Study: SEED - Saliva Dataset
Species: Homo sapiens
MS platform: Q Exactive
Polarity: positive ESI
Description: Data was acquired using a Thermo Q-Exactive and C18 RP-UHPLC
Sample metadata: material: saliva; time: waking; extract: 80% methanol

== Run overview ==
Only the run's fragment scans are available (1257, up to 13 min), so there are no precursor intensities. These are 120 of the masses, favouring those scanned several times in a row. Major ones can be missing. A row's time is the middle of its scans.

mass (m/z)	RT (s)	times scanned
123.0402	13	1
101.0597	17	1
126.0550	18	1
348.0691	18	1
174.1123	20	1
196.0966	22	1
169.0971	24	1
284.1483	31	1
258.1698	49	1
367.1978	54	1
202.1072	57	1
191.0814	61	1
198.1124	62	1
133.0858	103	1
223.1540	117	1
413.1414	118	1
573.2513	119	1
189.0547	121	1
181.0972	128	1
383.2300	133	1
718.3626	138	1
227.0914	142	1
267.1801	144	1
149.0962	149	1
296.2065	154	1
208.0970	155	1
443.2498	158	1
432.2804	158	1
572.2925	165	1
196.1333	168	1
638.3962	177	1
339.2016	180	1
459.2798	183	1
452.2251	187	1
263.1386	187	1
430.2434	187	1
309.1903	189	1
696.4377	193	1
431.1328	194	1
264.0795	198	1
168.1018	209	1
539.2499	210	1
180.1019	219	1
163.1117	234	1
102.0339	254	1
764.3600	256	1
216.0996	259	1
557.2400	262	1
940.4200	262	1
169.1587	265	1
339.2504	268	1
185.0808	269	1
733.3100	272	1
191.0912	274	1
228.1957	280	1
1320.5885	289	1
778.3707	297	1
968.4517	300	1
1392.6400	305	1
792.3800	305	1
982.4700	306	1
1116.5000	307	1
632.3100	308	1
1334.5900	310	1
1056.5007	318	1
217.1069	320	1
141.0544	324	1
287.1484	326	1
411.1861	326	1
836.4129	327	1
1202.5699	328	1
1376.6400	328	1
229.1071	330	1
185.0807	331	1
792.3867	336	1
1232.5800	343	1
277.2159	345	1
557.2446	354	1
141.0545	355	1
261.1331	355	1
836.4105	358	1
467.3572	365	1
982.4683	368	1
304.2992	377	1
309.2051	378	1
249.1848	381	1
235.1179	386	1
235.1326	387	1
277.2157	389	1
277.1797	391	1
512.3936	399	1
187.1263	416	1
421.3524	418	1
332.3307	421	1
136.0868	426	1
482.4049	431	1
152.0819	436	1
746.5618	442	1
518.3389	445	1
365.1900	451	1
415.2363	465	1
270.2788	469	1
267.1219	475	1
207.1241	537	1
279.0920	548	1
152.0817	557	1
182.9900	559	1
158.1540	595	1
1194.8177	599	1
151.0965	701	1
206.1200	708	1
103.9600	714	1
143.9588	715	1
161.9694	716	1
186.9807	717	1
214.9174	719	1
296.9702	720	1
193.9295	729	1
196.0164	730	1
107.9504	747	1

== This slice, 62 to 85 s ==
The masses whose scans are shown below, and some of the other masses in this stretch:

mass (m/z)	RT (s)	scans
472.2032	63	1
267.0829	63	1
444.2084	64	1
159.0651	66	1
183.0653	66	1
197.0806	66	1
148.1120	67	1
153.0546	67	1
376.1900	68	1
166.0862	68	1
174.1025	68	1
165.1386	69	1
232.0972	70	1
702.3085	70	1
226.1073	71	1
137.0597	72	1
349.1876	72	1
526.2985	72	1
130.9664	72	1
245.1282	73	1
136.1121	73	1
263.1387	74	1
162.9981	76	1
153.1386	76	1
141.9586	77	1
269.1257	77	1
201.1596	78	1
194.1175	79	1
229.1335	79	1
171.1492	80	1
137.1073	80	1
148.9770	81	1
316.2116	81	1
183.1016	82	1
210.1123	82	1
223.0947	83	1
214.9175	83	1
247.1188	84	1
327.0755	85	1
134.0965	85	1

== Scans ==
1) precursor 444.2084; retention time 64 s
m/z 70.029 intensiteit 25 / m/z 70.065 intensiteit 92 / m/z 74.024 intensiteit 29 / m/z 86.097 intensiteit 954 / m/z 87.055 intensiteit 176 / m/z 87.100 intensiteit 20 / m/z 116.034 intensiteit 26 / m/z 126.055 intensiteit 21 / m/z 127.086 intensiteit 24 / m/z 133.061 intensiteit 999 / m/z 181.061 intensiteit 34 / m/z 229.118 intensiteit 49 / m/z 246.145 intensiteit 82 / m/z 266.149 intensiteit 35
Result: Ion C18H30N5O8+, likely [M+H]+ of C18H29N5O8; structure open.
Peak assignments:
  m/z 70.065 C4H8N+
  m/z 86.097 C5H12N+
  m/z 87.055 C3H7N2O+
  m/z 133.061 C4H9N2O3+
  m/z 229.118 C10H17N2O4+
  m/z 246.145 C10H20N3O4+
Possible structures for C18H29N5O8 [M+H]+ (probability):
  CC(C)CC(NC(=O)C(CO)NC(=O)C1CCC(=O)N1)C(=O)NC(CC(N)=O)C(=O)O (in silico) 0.16
  other 0.84

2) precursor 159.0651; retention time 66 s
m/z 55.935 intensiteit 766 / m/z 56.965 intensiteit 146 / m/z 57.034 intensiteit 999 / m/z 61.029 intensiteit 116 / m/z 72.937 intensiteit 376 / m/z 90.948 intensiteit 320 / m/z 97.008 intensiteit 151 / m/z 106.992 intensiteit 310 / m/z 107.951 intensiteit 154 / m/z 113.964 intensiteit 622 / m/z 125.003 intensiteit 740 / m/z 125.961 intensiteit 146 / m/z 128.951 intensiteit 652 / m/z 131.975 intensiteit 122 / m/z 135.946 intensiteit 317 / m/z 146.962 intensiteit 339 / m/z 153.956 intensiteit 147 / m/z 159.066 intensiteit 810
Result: Best ion formula, uncertain: C7H11O4+. This scan alone may not settle the call. Some main peaks are unassigned, so the spectrum may be mixed.

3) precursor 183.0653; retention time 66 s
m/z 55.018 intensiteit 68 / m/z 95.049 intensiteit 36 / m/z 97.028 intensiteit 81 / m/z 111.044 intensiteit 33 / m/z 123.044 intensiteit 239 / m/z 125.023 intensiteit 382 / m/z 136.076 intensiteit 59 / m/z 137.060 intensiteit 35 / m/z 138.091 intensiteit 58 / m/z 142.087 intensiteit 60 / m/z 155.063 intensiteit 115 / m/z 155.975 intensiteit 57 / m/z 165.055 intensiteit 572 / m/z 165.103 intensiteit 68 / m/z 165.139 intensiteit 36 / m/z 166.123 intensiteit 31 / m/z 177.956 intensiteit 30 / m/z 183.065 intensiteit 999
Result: Ion C9H11O4+, likely [M+H]+ of C9H10O4; structure open.
Peak assignments:
  m/z 55.018 C3H3O+
  m/z 95.049 C6H7O+ (loss of C3H4O3)
  m/z 97.028 C5H5O2+ (loss of C4H6O2)
  m/z 111.044 C6H7O2+ (loss of C3H4O2)
  m/z 123.044 C7H7O2+ (loss of C2H4O2)
  m/z 125.023 C6H5O3+ (loss of C3H6O)
  m/z 137.060 C8H9O2+ (loss of CH2O2)
  m/z 165.055 C9H9O3+ (loss of H2O)
  m/z 183.065 C9H11O4+ (precursor)

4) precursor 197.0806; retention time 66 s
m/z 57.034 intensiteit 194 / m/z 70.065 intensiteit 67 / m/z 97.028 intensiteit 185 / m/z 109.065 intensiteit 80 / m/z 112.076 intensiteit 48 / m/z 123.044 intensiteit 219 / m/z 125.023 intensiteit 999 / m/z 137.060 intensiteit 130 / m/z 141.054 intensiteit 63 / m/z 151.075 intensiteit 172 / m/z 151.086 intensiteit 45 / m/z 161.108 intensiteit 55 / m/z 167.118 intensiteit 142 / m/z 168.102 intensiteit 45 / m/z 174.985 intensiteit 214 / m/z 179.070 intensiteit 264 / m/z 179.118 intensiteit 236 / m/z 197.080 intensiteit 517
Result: Ion formula C10H13O4+; adduct and structure open.
Peak assignments:
  m/z 57.034 C3H5O+
  m/z 97.028 C5H5O2+
  m/z 109.065 C7H9O+ (loss of C3H4O3)
  m/z 123.044 C7H7O2+ (loss of C3H6O2)
  m/z 125.023 C6H5O3+ (loss of C4H8O)
  m/z 137.060 C8H9O2+ (loss of C2H4O2)
  m/z 141.054 C7H9O3+ (loss of C3H4O)
  m/z 151.075 C9H11O2+ (loss of CH2O2)
  m/z 179.070 C10H11O3+ (loss of H2O)
  m/z 197.080 C10H13O4+ (precursor)

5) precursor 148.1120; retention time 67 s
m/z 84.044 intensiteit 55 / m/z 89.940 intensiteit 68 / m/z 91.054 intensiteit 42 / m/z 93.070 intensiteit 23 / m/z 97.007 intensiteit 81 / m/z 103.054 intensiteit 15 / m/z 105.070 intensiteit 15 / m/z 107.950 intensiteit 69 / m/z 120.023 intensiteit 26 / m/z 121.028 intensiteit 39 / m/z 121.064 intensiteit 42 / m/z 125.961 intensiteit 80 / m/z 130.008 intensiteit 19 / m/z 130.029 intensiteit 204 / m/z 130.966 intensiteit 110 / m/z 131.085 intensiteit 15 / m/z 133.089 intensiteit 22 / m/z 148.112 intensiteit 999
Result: Ion formula C10H14N+; adduct and structure open. Another ion of the same compound would help confirm this.

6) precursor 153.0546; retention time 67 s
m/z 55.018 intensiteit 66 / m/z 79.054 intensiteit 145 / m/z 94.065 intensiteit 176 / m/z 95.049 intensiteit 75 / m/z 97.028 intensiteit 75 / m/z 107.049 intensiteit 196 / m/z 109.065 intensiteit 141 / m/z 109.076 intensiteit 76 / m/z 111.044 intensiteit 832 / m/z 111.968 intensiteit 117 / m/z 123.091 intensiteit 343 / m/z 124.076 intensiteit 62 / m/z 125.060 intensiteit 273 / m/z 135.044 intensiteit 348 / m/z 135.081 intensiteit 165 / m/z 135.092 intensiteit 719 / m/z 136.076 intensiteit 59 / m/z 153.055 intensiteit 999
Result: Ion formula C8H9O3+; adduct and structure open.
Peak assignments:
  m/z 55.018 C3H3O+ (loss of C5H6O2)
  m/z 79.054 C6H7+ (loss of C2H2O3)
  m/z 95.049 C6H7O+ (loss of C2H2O2)
  m/z 97.028 C5H5O2+ (loss of C3H4O)
  m/z 107.049 C7H7O+ (loss of CH2O2)
  m/z 109.065 C7H9O+ (loss of CO2)
  m/z 111.044 C6H7O2+ (loss of C2H2O)
  m/z 125.060 C7H9O2+ (loss of CO)
  m/z 135.044 C8H7O2+ (loss of H2O)
  m/z 153.055 C8H9O3+ (precursor)

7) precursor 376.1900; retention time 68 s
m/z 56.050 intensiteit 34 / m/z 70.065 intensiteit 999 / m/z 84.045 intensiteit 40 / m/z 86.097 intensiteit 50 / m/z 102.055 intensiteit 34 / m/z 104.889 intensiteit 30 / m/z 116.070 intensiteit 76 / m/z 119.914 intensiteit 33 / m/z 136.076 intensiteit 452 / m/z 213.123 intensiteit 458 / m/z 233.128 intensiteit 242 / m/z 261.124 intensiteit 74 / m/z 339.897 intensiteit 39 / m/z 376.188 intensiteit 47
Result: Candidate ion formulas, none certain: C16H30N3O5S+, score 0.52. Top candidate: [M+H]+ of C16H29N3O5S. If C16H30N3O5S+: fragments: 261.124 C14H17N2O3+, 233.128 C13H17N2O2+, 213.123 C10H17N2O3+, 136.076 C8H10NO+, 116.070 C5H10NO2+, 86.097 C5H12N+, 84.045 C4H6NO+, 70.065 C4H8N+.

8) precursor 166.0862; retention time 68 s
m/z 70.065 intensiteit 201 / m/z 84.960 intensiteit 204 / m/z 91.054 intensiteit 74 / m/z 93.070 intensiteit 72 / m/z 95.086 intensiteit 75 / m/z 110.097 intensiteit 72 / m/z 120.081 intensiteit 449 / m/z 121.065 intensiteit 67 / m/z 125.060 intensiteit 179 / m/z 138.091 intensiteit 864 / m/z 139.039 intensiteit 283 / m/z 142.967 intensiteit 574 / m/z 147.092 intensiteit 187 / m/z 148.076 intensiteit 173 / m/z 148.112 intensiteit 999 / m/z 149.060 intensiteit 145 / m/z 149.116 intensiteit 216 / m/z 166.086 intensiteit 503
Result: Ion formula C9H12NO2+; adduct and structure open.

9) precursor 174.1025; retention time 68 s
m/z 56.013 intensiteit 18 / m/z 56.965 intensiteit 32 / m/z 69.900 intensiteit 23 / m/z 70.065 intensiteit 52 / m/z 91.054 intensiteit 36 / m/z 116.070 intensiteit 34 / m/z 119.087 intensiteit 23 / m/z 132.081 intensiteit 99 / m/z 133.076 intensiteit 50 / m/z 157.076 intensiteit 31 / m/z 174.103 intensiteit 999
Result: Ion formula C10H12N3+; adduct and structure open.
Peak assignments:
  m/z 70.065 C4H8N+
  m/z 91.054 C7H7+ (loss of C3H5N3)
  m/z 132.081 C9H10N+ (loss of CH2N2)
  m/z 133.076 C8H9N2+ (loss of C2H3N)
  m/z 157.076 C10H9N2+ (loss of NH3)
  m/z 174.103 C10H12N3+ (precursor)

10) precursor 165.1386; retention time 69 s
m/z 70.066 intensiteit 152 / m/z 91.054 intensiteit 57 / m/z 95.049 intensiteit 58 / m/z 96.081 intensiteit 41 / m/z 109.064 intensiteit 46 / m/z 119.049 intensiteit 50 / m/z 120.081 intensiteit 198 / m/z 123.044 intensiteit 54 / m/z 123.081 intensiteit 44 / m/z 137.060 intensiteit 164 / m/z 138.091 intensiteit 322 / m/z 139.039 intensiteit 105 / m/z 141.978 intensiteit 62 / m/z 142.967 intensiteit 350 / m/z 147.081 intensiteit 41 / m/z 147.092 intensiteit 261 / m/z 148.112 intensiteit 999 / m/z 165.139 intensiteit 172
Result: Ion formula C10H17N2+; adduct and structure open.
Peak assignments:
  m/z 70.066 C4H8N+ (loss of C6H9N)
  m/z 91.054 C7H7+ (loss of C3H10N2)
  m/z 96.081 C6H10N+ (loss of C4H7N)
  m/z 120.081 C8H10N+ (loss of C2H7N)
  m/z 148.112 C10H14N+ (loss of NH3)
  m/z 165.139 C10H17N2+ (precursor)

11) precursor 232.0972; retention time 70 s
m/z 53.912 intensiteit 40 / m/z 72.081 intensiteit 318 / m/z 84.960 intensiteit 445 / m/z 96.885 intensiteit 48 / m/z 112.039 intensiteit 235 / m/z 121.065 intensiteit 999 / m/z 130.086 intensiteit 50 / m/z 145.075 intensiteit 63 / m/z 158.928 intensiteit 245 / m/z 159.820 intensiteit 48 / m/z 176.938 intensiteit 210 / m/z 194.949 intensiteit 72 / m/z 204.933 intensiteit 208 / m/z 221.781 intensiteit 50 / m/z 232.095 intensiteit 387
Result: By mass alone: 121.065 C8H9O+, 112.039 C5H6NO2+.

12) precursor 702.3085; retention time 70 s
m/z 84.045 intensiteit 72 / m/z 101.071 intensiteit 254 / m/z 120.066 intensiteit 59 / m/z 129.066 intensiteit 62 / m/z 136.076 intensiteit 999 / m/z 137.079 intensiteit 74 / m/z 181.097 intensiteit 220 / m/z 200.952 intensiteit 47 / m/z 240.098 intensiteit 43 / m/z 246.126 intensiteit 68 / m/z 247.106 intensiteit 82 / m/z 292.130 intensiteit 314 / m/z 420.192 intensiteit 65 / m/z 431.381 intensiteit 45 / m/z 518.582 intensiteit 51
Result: Ion C32H44N7O11+, likely [M+H]+ of C32H43N7O11; structure open. Class: Polypeptides.
Peak assignments:
  m/z 84.045 C4H6NO+
  m/z 101.071 C4H9N2O+
  m/z 120.066 C4H10NO3+
  m/z 129.066 C5H9N2O2+
  m/z 136.076 C8H10NO+
  m/z 181.097 C9H13N2O2+
  m/z 420.192 C24H26N3O4+
Possible structures for C32H43N7O11 [M+H]+ (probability):
  CC(O)C(NC(=O)C(Cc1ccc(O)cc1)NC(=O)C(CCC(N)=O)NC(=O)C(CCC(N)=O)NC(=O)C(N)Cc1ccc(O)cc1)C(=O)O (in silico) 0.22
  other 0.78

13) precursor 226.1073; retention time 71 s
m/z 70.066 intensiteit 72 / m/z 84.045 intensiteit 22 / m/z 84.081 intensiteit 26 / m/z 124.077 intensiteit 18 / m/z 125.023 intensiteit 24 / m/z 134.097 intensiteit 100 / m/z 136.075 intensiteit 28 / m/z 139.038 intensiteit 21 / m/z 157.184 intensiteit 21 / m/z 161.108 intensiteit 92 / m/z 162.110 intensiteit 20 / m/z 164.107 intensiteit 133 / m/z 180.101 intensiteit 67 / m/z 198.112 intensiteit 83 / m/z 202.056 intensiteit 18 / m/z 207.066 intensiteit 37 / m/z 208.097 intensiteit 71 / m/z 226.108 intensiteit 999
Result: Ion formula C11H16NO4+; adduct and structure open.
Peak assignments:
  m/z 70.066 C4H8N+
  m/z 84.045 C4H6NO+
  m/z 84.081 C5H10N+
  m/z 125.023 C6H5O3+
  m/z 134.097 C9H12N+ (loss of C2H4O4)
  m/z 136.075 C8H10NO+ (loss of C3H6O3)
  m/z 164.107 C10H14NO+ (loss of CH2O3)
  m/z 180.101 C10H14NO2+ (loss of CH2O2)
  m/z 198.112 C10H16NO3+ (loss of CO)
  m/z 208.097 C11H14NO3+ (loss of H2O)
  m/z 226.108 C11H16NO4+ (precursor)

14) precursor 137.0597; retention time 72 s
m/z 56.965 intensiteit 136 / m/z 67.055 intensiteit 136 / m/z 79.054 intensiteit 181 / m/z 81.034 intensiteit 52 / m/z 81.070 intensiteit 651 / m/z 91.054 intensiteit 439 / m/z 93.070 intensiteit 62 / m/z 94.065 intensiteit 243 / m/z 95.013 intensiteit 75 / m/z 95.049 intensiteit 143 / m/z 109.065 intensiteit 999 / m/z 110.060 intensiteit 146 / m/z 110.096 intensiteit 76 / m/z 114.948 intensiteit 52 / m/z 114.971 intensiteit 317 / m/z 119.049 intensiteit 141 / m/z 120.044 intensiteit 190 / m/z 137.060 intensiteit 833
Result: Ion formula C8H9O2+; adduct and structure open.
Peak assignments:
  m/z 67.055 C5H7+ (loss of C3H2O2)
  m/z 79.054 C6H7+ (loss of C2H2O2)
  m/z 81.034 C5H5O+ (loss of C3H4O)
  m/z 81.070 C6H9+ (loss of C2O2)
  m/z 91.054 C7H7+ (loss of CH2O2)
  m/z 93.070 C7H9+ (loss of CO2)
  m/z 95.013 C5H3O2+ (loss of C3H6)
  m/z 95.049 C6H7O+ (loss of C2H2O)
  m/z 109.065 C7H9O+ (loss of CO)
  m/z 119.049 C8H7O+ (loss of H2O)
  m/z 137.060 C8H9O2+ (precursor)
Possible structures for C8H8O2 [M+H]+ (probability):
  Phenylacetic acid, O=C(O)Cc1ccccc1 0.10
  5-[(E)-but-2-enylidene]furan-2-one, CC=CC=C1C=CC(=O)O1 0.03
  other 0.87

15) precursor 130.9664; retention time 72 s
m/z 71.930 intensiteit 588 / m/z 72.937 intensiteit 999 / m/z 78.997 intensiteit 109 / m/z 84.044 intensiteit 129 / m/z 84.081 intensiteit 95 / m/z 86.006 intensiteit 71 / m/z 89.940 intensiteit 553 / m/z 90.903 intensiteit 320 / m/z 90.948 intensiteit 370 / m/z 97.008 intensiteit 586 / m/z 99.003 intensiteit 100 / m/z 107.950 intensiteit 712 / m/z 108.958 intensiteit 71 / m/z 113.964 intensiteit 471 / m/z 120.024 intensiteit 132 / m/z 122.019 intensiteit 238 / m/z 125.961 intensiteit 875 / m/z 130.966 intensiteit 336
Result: Probably not a sample metabolite as such: iron adduct ion, FeC2H5NO2+.

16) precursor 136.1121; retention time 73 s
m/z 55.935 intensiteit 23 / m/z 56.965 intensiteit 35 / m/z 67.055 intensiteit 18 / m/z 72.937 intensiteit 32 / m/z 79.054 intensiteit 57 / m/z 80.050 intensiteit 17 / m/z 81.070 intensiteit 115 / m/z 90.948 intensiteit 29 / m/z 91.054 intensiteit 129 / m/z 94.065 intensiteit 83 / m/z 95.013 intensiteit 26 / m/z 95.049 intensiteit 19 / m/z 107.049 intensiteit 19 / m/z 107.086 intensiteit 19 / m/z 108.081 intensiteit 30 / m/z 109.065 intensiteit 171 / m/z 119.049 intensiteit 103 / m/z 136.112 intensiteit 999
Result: Ion formula C9H14N+; adduct and structure open.
Peak assignments:
  m/z 67.055 C5H7+ (loss of C4H7N)
  m/z 79.054 C6H7+ (loss of C3H7N)
  m/z 80.050 C5H6N+ (loss of C4H8)
  m/z 81.070 C6H9+ (loss of C3H5N)
  m/z 91.054 C7H7+ (loss of C2H7N)
  m/z 94.065 C6H8N+ (loss of C3H6)
  m/z 107.086 C8H11+ (loss of CH3N)
  m/z 108.081 C7H10N+ (loss of C2H4)
  m/z 136.112 C9H14N+ (precursor)

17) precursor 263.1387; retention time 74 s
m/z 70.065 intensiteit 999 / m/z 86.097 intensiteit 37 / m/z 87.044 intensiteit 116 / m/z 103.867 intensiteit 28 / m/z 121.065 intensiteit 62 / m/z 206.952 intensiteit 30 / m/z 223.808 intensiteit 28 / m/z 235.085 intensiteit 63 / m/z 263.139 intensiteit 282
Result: Best ion formula, uncertain: C14H19N2O3+. May be an in-source fragment.
Peak assignments:
  m/z 70.065 C4H8N+
  m/z 87.044 C4H7O2+
  m/z 121.065 C8H9O+
  m/z 263.139 C14H19N2O3+ (precursor)

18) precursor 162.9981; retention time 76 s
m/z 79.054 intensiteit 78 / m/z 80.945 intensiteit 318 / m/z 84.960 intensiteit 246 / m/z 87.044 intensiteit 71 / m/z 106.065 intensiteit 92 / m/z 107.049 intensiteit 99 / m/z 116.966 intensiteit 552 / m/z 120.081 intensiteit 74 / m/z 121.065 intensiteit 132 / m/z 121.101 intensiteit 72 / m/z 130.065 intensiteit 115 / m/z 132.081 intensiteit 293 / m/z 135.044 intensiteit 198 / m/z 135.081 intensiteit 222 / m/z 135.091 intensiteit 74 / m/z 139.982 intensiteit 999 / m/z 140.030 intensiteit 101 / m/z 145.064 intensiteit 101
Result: Likely inorganic or metal-containing ion. This scan alone may not settle the call.

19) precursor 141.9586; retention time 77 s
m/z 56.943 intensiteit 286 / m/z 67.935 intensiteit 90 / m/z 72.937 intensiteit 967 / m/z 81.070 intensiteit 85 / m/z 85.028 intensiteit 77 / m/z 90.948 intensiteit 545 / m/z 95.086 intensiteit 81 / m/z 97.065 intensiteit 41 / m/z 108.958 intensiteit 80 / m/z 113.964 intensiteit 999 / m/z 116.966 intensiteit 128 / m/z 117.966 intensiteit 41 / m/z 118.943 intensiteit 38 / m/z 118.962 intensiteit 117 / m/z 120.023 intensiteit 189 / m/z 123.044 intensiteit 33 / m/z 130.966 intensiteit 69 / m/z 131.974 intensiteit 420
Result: Likely inorganic or metal-containing ion.

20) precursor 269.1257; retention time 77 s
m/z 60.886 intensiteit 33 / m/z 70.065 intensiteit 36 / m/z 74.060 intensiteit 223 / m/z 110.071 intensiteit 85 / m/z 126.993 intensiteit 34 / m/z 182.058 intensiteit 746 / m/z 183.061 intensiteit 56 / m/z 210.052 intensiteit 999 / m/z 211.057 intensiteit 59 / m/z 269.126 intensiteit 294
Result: Tentatively Hypaphorine, C[N+](C)(C)C(Cc1c[nH]c2ccccc12)C(=O)O (C14H18N2O2, [M+Na]+). This scan alone may not settle the call.
Peak assignments:
  m/z 74.060 C3H8NO+
  m/z 182.058 C10H9NNaO+ (loss of C4H9NO)
  m/z 210.052 C11H9NNaO2+ (loss of C3H9N)
  m/z 269.126 C14H18N2NaO2+ (precursor)
Possible structures (probability):
  Hypaphorine, C[N+](C)(C)C(Cc1c[nH]c2ccccc12)C(=O)O as [M+Na]+ 0.57
  3-(1H-indol-3-yl)-2-(propylamino)propanoic acid, CCCNC(Cc1c[nH]c2ccccc12)C(=O)O as [M+Na]+ 0.21
  3-(1H-indol-3-yl)-2-(propan-2-ylamino)propanoic acid, CC(C)NC(Cc1c[nH]c2ccccc12)C(=O)O as [M+Na]+ 0.03
  other 0.19

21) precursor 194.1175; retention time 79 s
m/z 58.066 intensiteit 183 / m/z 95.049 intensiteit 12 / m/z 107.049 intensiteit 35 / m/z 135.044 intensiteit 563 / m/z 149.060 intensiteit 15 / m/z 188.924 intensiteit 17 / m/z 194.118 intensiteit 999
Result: Tentatively (4-carboxyphenyl)methyl-trimethylazanium, C[N+](C)(C)Cc1ccc(C(=O)O)cc1 (C11H16NO2, [M]+).
Peak assignments:
  m/z 58.066 C3H8N+
  m/z 107.049 C7H7O+ (loss of C4H9NO)
  m/z 135.044 C8H7O2+ (loss of C3H9N)
  m/z 194.118 C11H16NO2+ (precursor)
Possible structures for C11H16NO2 [M]+ (probability):
  (4-carboxyphenyl)methyl-trimethylazanium, C[N+](C)(C)Cc1ccc(C(=O)O)cc1 0.58
  (3-carboxyphenyl)methyl-trimethylazanium, C[N+](C)(C)Cc1cccc(C(=O)O)c1 0.06
  other 0.36

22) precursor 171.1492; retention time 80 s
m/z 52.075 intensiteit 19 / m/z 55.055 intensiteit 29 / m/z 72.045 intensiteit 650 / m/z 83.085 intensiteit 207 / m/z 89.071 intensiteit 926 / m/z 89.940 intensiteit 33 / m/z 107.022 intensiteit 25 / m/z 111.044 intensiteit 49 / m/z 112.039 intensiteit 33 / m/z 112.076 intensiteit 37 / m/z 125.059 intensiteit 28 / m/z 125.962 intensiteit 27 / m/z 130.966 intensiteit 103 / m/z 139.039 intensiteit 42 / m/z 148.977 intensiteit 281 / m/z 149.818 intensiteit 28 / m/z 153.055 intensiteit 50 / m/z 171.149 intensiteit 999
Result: Tentatively 3-Cyclohexyl-1,1-dimethylurea, CN(C)C(=O)NC1CCCCC1 (C9H18N2O, [M+H]+). This scan alone may not settle the call.
Peak assignments:
  m/z 72.045 C3H6NO+ (loss of C6H13N)
  m/z 83.085 C6H11+ (loss of C3H8N2O)
  m/z 89.071 C3H9N2O+ (loss of C6H10)
  m/z 171.149 C9H19N2O+ (precursor)
Possible structures for C9H18N2O [M+H]+ (probability):
  3-Cyclohexyl-1,1-dimethylurea, CN(C)C(=O)NC1CCCCC1 0.52
  other 0.48

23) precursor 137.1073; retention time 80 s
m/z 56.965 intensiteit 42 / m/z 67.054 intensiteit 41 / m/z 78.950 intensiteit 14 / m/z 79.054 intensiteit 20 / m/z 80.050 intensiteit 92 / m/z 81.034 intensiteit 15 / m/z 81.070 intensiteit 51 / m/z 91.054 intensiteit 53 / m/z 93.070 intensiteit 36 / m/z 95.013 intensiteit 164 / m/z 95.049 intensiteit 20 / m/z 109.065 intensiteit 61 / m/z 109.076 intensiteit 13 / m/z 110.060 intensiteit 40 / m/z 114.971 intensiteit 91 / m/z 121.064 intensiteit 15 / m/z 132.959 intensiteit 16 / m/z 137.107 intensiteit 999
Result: Best ion formula, uncertain: C8H13N2+.

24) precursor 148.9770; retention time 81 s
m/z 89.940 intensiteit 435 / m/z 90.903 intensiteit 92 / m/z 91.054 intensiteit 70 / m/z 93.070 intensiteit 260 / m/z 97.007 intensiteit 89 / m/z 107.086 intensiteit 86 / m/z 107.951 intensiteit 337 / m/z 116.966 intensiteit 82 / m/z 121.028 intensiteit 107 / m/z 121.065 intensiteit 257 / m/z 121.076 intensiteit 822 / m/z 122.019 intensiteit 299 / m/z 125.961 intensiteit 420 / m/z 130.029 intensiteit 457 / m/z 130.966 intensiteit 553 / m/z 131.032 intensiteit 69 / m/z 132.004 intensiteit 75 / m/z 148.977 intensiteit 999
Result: Probably not a sample metabolite as such: iron adduct ion, FeC2H7NO3+.

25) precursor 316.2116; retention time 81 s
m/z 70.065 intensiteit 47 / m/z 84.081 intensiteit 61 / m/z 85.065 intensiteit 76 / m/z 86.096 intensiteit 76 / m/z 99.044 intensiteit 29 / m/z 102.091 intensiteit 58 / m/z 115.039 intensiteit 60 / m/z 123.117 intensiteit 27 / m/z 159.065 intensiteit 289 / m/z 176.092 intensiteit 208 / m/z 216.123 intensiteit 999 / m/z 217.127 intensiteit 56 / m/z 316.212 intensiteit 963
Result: Tentatively COC(=O)CCC(=O)OCCN1C(C)(C)CC(O)CC1(C)C (C16H29NO5, [M+H]+).
Peak assignments:
  m/z 70.065 C4H8N+
  m/z 84.081 C5H10N+
  m/z 85.065 C5H9O+
  m/z 86.096 C5H12N+
  m/z 102.091 C5H12NO+
  m/z 115.039 C5H7O3+
  m/z 159.065 C7H11O4+
  m/z 176.092 C7H14NO4+
  m/z 216.123 C10H18NO4+
  m/z 316.212 C16H30NO5+ (precursor)
Possible structures for C16H29NO5 [M+H]+ (probability):
  COC(=O)CCC(=O)OCCN1C(C)(C)CC(O)CC1(C)C 0.65
  C=C(CC(=O)OC)OOCCN1C(C)(C)CC(O)CC1(C)C 0.06
  COC(=O)CCC(=O)OCCN1C(C)(C)CCC(O)C1(C)C 0.03
  other 0.26

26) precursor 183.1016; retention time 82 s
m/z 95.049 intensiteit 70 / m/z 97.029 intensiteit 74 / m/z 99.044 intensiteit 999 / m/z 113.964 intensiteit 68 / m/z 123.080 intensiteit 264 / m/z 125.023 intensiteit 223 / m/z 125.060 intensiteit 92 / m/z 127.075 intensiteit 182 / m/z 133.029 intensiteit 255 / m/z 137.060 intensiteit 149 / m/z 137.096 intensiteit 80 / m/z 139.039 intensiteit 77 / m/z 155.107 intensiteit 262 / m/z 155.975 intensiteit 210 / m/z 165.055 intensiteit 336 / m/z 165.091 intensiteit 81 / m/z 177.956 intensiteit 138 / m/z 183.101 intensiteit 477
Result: Ion C10H15O3+, likely [M+H]+ of C10H14O3; structure open.
Peak assignments:
  m/z 95.049 C6H7O+ (loss of C4H8O2)
  m/z 97.029 C5H5O2+ (loss of C5H10O)
  m/z 99.044 C5H7O2+ (loss of C5H8O)
  m/z 123.080 C8H11O+ (loss of C2H4O2)
  m/z 125.023 C6H5O3+ (loss of C4H10)
  m/z 125.060 C7H9O2+ (loss of C3H6O)
  m/z 127.075 C7H11O2+ (loss of C3H4O)
  m/z 137.060 C8H9O2+ (loss of C2H6O)
  m/z 137.096 C9H13O+ (loss of CH2O2)
  m/z 139.039 C7H7O3+ (loss of C3H8)
  m/z 155.107 C9H15O2+ (loss of CO)
  m/z 165.091 C10H13O2+ (loss of H2O)
  m/z 183.101 C10H15O3+ (precursor)

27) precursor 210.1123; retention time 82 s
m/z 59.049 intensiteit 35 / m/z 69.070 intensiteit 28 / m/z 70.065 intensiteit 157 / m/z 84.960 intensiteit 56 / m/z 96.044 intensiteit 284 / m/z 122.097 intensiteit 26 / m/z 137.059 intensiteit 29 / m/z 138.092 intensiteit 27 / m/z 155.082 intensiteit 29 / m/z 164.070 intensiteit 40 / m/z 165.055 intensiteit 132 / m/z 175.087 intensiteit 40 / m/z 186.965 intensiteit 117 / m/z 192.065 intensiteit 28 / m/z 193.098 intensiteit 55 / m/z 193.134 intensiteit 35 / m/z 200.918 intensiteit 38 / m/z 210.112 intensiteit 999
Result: Best ion formula, uncertain: C11H16NO3+.
Peak assignments:
  m/z 59.049 C3H7O+
  m/z 69.070 C5H9+
  m/z 70.065 C4H8N+
  m/z 96.044 C5H6NO+
  m/z 122.097 C8H12N+ (loss of C3H4O3)
  m/z 137.059 C8H9O2+ (loss of C3H7NO)
  m/z 138.092 C8H12NO+ (loss of C3H4O2)
  m/z 164.070 C9H10NO2+ (loss of C2H6O)
  m/z 165.055 C9H9O3+ (loss of C2H7N)
  m/z 210.112 C11H16NO3+ (precursor)

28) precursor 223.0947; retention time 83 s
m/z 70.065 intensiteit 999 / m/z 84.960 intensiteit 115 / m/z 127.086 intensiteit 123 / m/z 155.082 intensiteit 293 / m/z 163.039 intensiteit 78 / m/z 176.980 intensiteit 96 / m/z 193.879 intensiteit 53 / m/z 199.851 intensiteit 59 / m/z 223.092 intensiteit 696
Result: By mass alone: 155.082 C7H11N2O2+, 127.086 C6H11N2O+, 70.065 C4H8N+. Commonly read as 70.065 (proline immonium), though other structures fit.

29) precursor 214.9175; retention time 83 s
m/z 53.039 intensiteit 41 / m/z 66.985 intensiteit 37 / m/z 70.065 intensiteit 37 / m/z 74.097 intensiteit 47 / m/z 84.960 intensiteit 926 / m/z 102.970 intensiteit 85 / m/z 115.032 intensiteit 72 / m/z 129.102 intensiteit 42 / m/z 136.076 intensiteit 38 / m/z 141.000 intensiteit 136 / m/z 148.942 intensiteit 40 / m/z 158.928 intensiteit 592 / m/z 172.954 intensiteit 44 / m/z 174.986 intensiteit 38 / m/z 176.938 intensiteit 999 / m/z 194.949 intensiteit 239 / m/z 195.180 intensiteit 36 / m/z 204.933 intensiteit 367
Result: Likely inorganic or metal-containing ion.

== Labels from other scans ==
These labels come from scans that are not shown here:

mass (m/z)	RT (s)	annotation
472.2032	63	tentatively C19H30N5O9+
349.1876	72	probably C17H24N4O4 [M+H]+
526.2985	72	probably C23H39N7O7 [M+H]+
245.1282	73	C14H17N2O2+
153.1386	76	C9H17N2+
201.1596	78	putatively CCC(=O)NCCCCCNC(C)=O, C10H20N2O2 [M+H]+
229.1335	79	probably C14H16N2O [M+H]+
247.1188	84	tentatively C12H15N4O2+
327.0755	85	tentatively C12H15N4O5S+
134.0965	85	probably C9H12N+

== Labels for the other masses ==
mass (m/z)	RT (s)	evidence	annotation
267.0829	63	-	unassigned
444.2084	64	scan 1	probably C18H29N5O8 [M+H]+
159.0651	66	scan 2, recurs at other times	tentatively C7H11O4+ (the spectrum may be mixed) (perhaps background, or a peak's tail)
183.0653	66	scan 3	probably C9H10O4 [M+H]+
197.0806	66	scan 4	C10H13O4+
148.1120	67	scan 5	probably C10H14N+
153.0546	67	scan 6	C8H9O3+
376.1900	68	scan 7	unassigned
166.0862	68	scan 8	probably C9H12NO2+
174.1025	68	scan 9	C10H12N3+
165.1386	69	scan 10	C10H17N2+
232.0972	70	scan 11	unassigned
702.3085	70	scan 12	probably C32H43N7O11 [M+H]+
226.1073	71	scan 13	C11H16NO4+
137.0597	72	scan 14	C8H9O2+
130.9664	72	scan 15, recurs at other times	probably an iron adduct ion (perhaps background, or a peak's tail)
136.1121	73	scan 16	C9H14N+
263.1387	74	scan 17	tentatively C14H19N2O3+
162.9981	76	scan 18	probably an inorganic or metal-containing ion
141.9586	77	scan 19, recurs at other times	probably an inorganic or metal-containing ion (perhaps background, or a peak's tail)
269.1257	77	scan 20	tentatively Hypaphorine, C14H18N2O2 [M+Na]+
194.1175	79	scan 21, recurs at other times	tentatively (4-carboxyphenyl)methyl-trimethylazanium, C11H16NO2 [M]+, usually a lab contaminant (perhaps background, or a peak's tail)
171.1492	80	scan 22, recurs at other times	tentatively 3-Cyclohexyl-1,1-dimethylurea, C9H18N2O [M+H]+ (perhaps background, or a peak's tail)
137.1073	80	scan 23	tentatively C8H13N2+
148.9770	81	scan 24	probably an iron adduct ion
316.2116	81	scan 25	tentatively COC(=O)CCC(=O)OCCN1C(C)(C)CC(O)CC1(C)C, C16H29NO5 [M+H]+, usually a lab contaminant
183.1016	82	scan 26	probably C10H14O3 [M+H]+
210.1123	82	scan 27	tentatively C11H16NO3+
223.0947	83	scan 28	unassigned
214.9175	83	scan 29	probably an inorganic or metal-containing ion